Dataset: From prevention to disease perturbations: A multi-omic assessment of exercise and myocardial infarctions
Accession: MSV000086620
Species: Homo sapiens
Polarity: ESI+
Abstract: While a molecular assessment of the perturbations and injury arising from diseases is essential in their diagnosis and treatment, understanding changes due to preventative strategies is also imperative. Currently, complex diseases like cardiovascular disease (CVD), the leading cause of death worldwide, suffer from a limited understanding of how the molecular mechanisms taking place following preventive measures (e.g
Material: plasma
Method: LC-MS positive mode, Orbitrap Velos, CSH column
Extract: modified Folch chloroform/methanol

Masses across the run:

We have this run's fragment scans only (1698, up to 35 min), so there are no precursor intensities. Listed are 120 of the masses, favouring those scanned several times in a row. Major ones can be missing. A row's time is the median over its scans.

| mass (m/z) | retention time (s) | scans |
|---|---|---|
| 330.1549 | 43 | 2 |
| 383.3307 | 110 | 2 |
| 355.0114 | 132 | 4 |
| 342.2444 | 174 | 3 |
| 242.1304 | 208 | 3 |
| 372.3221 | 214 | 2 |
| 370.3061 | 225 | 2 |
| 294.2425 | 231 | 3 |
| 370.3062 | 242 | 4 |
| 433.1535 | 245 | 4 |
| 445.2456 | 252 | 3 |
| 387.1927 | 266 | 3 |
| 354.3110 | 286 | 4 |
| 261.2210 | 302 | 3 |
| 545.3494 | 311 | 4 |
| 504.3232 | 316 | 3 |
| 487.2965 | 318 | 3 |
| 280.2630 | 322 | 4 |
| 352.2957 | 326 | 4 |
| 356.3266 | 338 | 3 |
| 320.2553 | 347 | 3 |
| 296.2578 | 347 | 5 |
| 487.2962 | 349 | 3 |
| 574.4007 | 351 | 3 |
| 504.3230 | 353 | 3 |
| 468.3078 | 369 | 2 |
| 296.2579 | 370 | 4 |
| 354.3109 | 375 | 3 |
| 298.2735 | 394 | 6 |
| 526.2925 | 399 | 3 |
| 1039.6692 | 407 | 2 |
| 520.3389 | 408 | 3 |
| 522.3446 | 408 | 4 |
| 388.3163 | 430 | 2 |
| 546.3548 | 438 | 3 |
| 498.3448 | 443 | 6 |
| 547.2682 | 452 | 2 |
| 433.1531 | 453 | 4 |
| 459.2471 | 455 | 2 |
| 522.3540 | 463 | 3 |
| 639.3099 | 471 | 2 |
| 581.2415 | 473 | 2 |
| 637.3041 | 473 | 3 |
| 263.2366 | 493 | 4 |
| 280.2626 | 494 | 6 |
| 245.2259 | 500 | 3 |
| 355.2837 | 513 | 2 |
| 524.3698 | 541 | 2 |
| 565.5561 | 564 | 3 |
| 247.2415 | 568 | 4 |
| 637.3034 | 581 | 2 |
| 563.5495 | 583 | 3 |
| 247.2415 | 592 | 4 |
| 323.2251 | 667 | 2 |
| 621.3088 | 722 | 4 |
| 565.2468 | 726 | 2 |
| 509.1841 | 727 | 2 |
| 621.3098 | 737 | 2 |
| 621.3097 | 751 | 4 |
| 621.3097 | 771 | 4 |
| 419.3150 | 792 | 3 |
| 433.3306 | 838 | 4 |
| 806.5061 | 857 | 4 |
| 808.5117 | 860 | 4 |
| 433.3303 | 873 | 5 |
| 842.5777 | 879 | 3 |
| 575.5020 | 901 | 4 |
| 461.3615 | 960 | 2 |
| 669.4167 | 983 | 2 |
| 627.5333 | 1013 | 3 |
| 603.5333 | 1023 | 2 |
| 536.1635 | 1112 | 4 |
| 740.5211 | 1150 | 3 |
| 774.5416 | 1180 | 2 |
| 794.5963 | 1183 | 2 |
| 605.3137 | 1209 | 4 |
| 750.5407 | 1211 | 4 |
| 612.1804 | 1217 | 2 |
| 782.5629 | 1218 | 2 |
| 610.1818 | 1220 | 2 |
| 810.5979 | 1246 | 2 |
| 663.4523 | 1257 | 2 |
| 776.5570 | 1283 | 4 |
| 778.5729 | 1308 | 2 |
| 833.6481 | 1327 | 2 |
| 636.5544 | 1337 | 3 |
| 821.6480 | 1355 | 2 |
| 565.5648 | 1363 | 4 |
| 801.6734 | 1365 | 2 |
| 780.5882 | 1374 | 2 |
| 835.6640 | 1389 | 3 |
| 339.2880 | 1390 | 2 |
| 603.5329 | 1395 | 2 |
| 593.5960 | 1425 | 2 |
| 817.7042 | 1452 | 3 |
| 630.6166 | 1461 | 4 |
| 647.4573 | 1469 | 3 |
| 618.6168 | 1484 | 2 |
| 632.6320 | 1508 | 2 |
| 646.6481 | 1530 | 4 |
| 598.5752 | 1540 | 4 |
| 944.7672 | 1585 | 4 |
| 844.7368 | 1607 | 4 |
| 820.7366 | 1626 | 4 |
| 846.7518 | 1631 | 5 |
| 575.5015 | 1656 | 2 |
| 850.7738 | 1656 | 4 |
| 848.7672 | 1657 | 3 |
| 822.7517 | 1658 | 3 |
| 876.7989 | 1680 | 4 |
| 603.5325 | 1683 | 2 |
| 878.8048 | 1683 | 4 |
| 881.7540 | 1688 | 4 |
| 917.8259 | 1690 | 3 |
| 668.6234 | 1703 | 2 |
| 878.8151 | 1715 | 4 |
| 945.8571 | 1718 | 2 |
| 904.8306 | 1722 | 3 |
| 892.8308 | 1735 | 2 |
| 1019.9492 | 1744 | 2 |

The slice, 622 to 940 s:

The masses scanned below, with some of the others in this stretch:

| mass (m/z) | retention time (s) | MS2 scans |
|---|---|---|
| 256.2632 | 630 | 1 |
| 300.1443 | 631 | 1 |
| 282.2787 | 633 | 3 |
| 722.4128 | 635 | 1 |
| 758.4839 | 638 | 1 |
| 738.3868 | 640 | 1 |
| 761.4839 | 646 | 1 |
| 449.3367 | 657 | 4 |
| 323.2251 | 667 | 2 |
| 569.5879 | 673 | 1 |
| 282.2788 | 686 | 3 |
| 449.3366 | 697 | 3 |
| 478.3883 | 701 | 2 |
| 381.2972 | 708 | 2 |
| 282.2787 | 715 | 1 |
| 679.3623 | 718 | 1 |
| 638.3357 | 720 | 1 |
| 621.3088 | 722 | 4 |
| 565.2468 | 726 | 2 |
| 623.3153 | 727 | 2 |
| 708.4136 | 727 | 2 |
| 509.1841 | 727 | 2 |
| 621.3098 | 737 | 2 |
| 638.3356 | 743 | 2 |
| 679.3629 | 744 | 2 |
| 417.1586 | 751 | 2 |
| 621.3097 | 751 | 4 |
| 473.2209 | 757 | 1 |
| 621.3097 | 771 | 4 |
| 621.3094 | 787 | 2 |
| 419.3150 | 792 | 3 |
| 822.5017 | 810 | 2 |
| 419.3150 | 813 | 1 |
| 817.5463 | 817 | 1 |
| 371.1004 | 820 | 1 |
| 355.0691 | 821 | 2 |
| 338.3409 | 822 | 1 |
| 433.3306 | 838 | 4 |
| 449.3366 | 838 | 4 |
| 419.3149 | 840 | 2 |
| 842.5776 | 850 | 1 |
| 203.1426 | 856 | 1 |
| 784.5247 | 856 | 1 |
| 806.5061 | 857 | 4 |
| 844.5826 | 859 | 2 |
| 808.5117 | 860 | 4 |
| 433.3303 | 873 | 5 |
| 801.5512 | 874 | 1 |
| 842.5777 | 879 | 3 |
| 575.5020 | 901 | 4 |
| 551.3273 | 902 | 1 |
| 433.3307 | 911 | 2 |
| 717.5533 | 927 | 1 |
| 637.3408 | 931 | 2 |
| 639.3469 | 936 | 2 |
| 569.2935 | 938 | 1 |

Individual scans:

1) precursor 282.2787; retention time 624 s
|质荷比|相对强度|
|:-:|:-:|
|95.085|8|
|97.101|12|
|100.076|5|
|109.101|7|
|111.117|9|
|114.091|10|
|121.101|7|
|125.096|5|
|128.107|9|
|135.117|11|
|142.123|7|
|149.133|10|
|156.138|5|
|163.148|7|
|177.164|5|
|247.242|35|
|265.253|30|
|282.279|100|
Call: Precursor loses NH3 to 265.253, H2O + NH3 to 247.242. Fragments: 265.253 C18H33O+, 247.242 C18H31+, 97.101 C7H13+. A weak lead: FA 18:1 amide, C18H35NO, [M+H]+.

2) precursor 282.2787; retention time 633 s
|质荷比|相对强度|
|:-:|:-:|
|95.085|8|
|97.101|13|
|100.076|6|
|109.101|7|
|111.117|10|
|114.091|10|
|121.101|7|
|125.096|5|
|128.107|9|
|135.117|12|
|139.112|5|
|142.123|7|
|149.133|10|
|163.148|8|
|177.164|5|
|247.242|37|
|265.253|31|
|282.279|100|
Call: Precursor loses NH3 to 265.253, H2O + NH3 to 247.242. A weak lead: FA 18:1 amide, C18H35NO, [M+H]+.

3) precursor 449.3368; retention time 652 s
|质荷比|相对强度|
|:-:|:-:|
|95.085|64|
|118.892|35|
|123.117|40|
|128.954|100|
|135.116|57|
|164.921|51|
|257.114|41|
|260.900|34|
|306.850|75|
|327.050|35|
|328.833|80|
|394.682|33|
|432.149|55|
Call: Ion formula probably C26H45N2O4+. This scan alone may not settle the call.

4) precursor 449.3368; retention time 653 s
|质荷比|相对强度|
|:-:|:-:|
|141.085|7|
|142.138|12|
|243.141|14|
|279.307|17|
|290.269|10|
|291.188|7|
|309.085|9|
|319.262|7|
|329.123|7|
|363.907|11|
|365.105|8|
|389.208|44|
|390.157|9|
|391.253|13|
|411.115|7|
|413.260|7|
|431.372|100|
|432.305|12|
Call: Ion formula probably C26H45N2O4+. This scan alone may not settle the call.

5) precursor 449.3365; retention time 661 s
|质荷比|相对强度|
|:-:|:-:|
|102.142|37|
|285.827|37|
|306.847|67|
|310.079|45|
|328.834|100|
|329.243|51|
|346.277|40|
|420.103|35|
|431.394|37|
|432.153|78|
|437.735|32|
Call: Ion formula probably C26H45N2O4+. This scan alone may not settle the call.

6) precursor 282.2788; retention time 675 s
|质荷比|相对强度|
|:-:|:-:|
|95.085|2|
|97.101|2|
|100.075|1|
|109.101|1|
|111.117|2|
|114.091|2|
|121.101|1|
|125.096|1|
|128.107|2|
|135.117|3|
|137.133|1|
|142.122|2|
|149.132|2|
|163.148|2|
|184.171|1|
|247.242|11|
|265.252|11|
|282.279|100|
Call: Precursor loses NH3 to 265.252, H2O + NH3 to 247.242. A weak lead: FA 18:1 amide, C18H35NO, [M+H]+.

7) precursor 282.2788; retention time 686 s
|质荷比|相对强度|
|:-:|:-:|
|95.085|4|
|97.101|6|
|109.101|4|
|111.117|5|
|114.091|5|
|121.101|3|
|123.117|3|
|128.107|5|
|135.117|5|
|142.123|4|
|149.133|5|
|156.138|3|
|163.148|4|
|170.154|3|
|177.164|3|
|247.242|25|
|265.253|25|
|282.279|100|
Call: Precursor loses NH3 to 265.253, H2O + NH3 to 247.242. A weak lead: FA 18:1 amide, C18H35NO, [M+H]+.

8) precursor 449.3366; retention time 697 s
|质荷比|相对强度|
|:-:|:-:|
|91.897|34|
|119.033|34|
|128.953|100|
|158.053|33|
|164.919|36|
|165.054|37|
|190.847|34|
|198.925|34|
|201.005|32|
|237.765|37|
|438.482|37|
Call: Ion formula probably C26H45N2O4+.

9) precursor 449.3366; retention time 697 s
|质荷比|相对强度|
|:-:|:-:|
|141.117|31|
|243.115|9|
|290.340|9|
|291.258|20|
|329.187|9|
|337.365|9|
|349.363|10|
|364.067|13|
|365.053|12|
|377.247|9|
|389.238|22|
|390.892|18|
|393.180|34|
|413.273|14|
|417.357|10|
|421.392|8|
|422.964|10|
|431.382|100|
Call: Ion formula probably C26H45N2O4+. This scan alone may not settle the call.

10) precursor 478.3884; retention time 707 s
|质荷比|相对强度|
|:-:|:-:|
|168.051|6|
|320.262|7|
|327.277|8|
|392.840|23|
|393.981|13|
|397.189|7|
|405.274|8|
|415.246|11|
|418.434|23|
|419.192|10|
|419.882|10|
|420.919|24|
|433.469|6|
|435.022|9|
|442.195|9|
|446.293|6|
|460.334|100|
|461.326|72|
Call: Ion formula probably C29H52NO4+. This scan alone may not settle the call. Much of the strong signal is not assigned to this ion.

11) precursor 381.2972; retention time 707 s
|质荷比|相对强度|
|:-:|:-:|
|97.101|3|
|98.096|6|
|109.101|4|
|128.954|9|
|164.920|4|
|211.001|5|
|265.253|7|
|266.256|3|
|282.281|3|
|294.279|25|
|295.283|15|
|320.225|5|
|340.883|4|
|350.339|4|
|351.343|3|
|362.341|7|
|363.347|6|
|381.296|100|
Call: Small ions: 109.101 C8H13+, 98.096 C6H12N+. No confident formula. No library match.

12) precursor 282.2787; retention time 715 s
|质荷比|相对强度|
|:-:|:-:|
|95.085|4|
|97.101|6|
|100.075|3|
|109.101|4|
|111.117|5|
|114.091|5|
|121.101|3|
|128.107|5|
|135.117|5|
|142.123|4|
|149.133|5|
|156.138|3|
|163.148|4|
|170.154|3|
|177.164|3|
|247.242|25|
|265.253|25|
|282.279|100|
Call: Precursor loses NH3 to 265.253, H2O + NH3 to 247.242. A weak lead: FA 18:1 amide, C18H35NO, [M+H]+.

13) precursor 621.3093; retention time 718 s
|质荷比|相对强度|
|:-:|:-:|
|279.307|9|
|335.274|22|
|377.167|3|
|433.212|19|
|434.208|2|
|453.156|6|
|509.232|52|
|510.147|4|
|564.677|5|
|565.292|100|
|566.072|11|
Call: Ion formula C33H51O7P2+; adduct and structure open. This scan alone may not settle the call.

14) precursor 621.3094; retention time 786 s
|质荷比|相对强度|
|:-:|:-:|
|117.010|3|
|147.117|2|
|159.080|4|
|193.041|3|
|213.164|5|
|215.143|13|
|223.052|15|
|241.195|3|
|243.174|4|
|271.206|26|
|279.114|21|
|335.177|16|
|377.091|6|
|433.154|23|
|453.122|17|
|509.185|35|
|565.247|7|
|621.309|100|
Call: Likely formula C33H50O7P2 ([M+H]+, ion C33H51O7P2+). Likely class: Benzene and substituted derivatives.

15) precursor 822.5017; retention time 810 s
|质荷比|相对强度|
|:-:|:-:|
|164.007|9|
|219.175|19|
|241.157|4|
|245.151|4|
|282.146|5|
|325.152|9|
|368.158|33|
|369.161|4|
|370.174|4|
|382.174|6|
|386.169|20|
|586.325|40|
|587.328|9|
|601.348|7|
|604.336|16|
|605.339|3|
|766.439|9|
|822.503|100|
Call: Precursor loses C4H8 to 766.439. Peaks explained: 586.325 C33H45N3NaO5+, 386.169 C18H25N3NaO5+, 368.158 C18H23N3NaO4+, 325.152 C17H22N2NaO3+, 219.175 C15H23O+, 164.007 C4H3N3NaO3+. Likely formula C48H69N3O7 ([M+Na]+, ion C48H69N3NaO7+).
Chance of each structure for C48H69N3O7 [M+Na]+: CC(C)(C)c1cc(Cn2c(=O)n(Cc3cc(C(C)(C)C)c(O)c(C(C)(C)C)c3)c(=O)n(Cc3cc(C(C)(C)C)c(O)c(C(C)(C)CO)c3)c2=O)cc(C(C)(C)C)c1O (in silico) (0.07); CC(C)(C)c1cc(Cn2c(=O)n(Cc3cc(C(C)(C)C)c(O)c(C(C)(C)C)c3)c(=O)n(C(O)c3cc(C(C)(C)C)c(O)c(C(C)(C)C)c3)c2=O)cc(C(C)(C)C)c1O (in silico) (0.04); CC(C)(C)c1cc(Cn2c(=O)n(Cc3cc(C(C)(C)C)c(O)c(C(C)(C)C)c3)c(=O)n(Cc3cc(C(C)(C)C)c(O)c(C(C)(C)C)c3O)c2=O)cc(C(C)(C)C)c1O (in silico) (0.04); none of these (0.85)

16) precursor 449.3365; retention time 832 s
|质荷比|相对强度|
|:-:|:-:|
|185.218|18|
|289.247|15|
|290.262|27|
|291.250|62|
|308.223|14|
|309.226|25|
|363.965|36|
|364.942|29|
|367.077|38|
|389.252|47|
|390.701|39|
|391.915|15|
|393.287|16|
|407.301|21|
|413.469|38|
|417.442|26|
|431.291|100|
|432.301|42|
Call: Ion formula probably C26H45N2O4+. This scan alone may not settle the call. Much of the strong signal is not assigned to this ion.

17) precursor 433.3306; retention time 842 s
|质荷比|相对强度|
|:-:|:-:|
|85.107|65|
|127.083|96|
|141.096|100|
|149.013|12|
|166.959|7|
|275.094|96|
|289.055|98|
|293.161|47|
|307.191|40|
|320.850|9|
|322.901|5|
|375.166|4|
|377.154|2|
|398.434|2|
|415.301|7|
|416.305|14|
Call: Ion formula probably C27H45O4+. This scan alone may not settle the call. Much of the strong signal is not assigned to this ion.

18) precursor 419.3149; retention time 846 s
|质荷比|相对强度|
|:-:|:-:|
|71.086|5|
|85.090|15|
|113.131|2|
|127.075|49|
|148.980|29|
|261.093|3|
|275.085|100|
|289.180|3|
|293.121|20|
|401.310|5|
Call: Ion formula probably C26H43O4+. Much of the strong signal is not assigned to this ion.

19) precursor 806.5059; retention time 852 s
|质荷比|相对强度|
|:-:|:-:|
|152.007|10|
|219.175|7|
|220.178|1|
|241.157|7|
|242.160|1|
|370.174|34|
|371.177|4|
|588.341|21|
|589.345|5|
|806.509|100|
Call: Fragment formulas: 370.174 C18H25N3NaO4+, 241.157 C15H22NaO+, 219.175 C15H23O+, 152.007 C3H3N3NaO3+. Tentatively CC(C)Cc1cc(Cn2c(=O)n(Cc3cc(CC(C)C)c(O)c(C(C)(C)C)c3)c(=O)n(Cc3cc(CC(C)C)c(O)c(C(C)(C)C)c3)c2=O)cc(C(C)(C)C)c1O or a related isomer (C48H69N3O6, [M+Na]+). Likely class: Benzene and substituted derivatives.

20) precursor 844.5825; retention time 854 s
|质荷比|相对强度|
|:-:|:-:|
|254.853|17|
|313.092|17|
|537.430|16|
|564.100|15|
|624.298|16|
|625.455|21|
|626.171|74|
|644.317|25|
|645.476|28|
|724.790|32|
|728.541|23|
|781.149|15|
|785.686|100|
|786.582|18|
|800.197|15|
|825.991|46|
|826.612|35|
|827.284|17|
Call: Ion formula probably C49H83NO8P+. Much of the strong signal is not assigned to this ion.

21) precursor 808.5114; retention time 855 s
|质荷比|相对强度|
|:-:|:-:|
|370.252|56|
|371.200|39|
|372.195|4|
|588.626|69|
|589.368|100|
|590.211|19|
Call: Ion formula probably C48H69N3NaO6+. The selected precursor is its M+2 isotope peak.

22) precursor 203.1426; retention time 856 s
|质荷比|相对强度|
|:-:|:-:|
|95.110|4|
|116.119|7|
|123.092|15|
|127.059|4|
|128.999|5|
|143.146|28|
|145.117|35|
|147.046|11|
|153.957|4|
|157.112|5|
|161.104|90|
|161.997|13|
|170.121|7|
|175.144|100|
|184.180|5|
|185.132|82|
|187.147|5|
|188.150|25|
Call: Precursor loses H2O to 185.132. No confident formula. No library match.

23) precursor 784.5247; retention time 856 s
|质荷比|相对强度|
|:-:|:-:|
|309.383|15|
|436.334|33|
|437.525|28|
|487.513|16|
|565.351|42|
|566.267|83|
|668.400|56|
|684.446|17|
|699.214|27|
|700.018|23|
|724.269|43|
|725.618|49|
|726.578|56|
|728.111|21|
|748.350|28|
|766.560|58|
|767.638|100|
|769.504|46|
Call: Elutes with scan 19, and the two masses fit one molecule, C48H69N3O6, as [M+Na]+ there and [M+H]+ here. So this ion is probably C48H70N3O6+.

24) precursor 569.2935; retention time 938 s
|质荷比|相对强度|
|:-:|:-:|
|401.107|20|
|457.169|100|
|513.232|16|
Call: Precursor loses C4H8 to 513.232. Formula candidates: C29H45O11+ 0.56; C42H37N2+ 0.11. The first would be C29H44O11 as [M+H]+. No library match.

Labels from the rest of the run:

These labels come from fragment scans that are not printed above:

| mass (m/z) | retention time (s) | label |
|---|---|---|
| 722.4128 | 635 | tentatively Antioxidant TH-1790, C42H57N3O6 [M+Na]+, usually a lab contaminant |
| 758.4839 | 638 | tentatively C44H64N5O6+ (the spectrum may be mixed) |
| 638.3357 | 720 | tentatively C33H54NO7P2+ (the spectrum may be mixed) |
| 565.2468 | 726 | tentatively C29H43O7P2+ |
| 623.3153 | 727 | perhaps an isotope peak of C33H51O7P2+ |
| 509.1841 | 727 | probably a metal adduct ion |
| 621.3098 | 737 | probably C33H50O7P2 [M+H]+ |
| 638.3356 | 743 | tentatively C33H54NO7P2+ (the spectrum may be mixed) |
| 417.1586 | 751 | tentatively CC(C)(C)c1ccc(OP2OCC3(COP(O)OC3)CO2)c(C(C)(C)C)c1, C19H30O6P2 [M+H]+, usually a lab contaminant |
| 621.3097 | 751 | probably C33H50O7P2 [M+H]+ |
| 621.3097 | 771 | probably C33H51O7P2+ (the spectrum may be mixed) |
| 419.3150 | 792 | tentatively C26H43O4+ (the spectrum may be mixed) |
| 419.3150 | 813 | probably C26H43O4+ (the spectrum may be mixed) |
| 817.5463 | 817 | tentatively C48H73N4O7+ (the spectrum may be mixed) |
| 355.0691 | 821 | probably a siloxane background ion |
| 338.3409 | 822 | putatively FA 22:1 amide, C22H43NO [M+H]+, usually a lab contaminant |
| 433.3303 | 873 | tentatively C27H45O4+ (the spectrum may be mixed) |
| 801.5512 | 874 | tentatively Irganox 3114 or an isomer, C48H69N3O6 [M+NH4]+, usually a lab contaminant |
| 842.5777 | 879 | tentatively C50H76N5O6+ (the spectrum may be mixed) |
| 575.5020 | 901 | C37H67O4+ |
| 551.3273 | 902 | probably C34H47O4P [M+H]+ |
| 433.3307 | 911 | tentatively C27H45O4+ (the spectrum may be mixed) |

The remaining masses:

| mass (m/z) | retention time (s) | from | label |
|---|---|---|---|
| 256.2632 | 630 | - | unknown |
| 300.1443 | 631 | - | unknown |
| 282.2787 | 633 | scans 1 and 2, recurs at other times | tentatively FA 18:1 amide, C18H35NO [M+H]+, usually a lab contaminant (perhaps background, or a peak's tail) |
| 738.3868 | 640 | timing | probably [M+K]+ of the molecule that gives 722.4128 (tentatively Antioxidant TH-1790), usually a lab contaminant |
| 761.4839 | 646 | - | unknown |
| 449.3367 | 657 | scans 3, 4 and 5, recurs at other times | tentatively C26H45N2O4+ (perhaps background, or a peak's tail) |
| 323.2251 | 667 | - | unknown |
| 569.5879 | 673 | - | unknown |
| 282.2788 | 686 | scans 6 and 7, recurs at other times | tentatively FA 18:1 amide, C18H35NO [M+H]+, usually a lab contaminant (perhaps background, or a peak's tail) |
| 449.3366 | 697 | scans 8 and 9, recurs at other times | tentatively C26H45N2O4+ (perhaps background, or a peak's tail) |
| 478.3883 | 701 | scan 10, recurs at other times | tentatively C29H52NO4+ (the spectrum may be mixed) (perhaps background, or a peak's tail) |
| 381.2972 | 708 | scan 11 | unknown |
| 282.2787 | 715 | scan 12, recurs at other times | tentatively FA 18:1 amide, C18H35NO [M+H]+, usually a lab contaminant (perhaps background, or a peak's tail) |
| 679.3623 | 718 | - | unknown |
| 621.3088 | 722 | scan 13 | probably C33H51O7P2+ |
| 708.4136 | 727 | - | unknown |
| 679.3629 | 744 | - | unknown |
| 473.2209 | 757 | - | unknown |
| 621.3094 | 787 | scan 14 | probably C33H50O7P2 [M+H]+ |
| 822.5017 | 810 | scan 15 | probably C48H69N3O7 [M+Na]+ |
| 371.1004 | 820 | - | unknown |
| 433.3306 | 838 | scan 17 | tentatively C27H45O4+ (the spectrum may be mixed) |
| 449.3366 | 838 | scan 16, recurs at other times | tentatively C26H45N2O4+ (the spectrum may be mixed) (perhaps background, or a peak's tail) |
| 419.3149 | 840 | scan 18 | tentatively C26H43O4+ (the spectrum may be mixed) |
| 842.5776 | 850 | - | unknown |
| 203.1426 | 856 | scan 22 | unknown |
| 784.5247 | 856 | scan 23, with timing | probably [M+H]+ of the molecule that gives 806.5061 (C48H69N3O6), usually a lab contaminant |
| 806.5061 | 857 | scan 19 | tentatively CC(C)Cc1cc(Cn2c(=O)n(Cc3cc(CC(C)C)c(O)c(C(C)(C)C)c3)c(=O)n(Cc3cc(CC(C)C)c(O)c(C(C)(C)C)c3)c2=O)cc(C(C)(C)C)c1O or an isomer, C48H69N3O6 [M+Na]+, usually a lab contaminant |
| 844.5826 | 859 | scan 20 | tentatively C49H83NO8P+ (the spectrum may be mixed) |
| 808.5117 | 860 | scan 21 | perhaps an isotope peak of C48H69N3NaO6+ |
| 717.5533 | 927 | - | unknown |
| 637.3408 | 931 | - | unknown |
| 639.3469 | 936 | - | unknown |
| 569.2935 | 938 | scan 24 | unknown |

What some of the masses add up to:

- At 635 s, 2 masses probably come from one molecule, tentatively Antioxidant TH-1790 (C42H57N3O6), usually a lab contaminant: 722.4128 [M+Na]+ and 738.3868 [M+K]+.
- At 857 s, 2 masses probably come from one molecule, tentatively CC(C)Cc1cc(Cn2c(=O)n(Cc3cc(CC(C)C)c(O)c(C(C)(C)C)c3)c(=O)n(Cc3cc(CC(C)C)c(O)c(C(C)(C)C)c3)c2=O)cc(C(C)(C)C)c1O or an isomer (C48H69N3O6), usually a lab contaminant: 806.5061 [M+Na]+ and 784.5247 [M+H]+.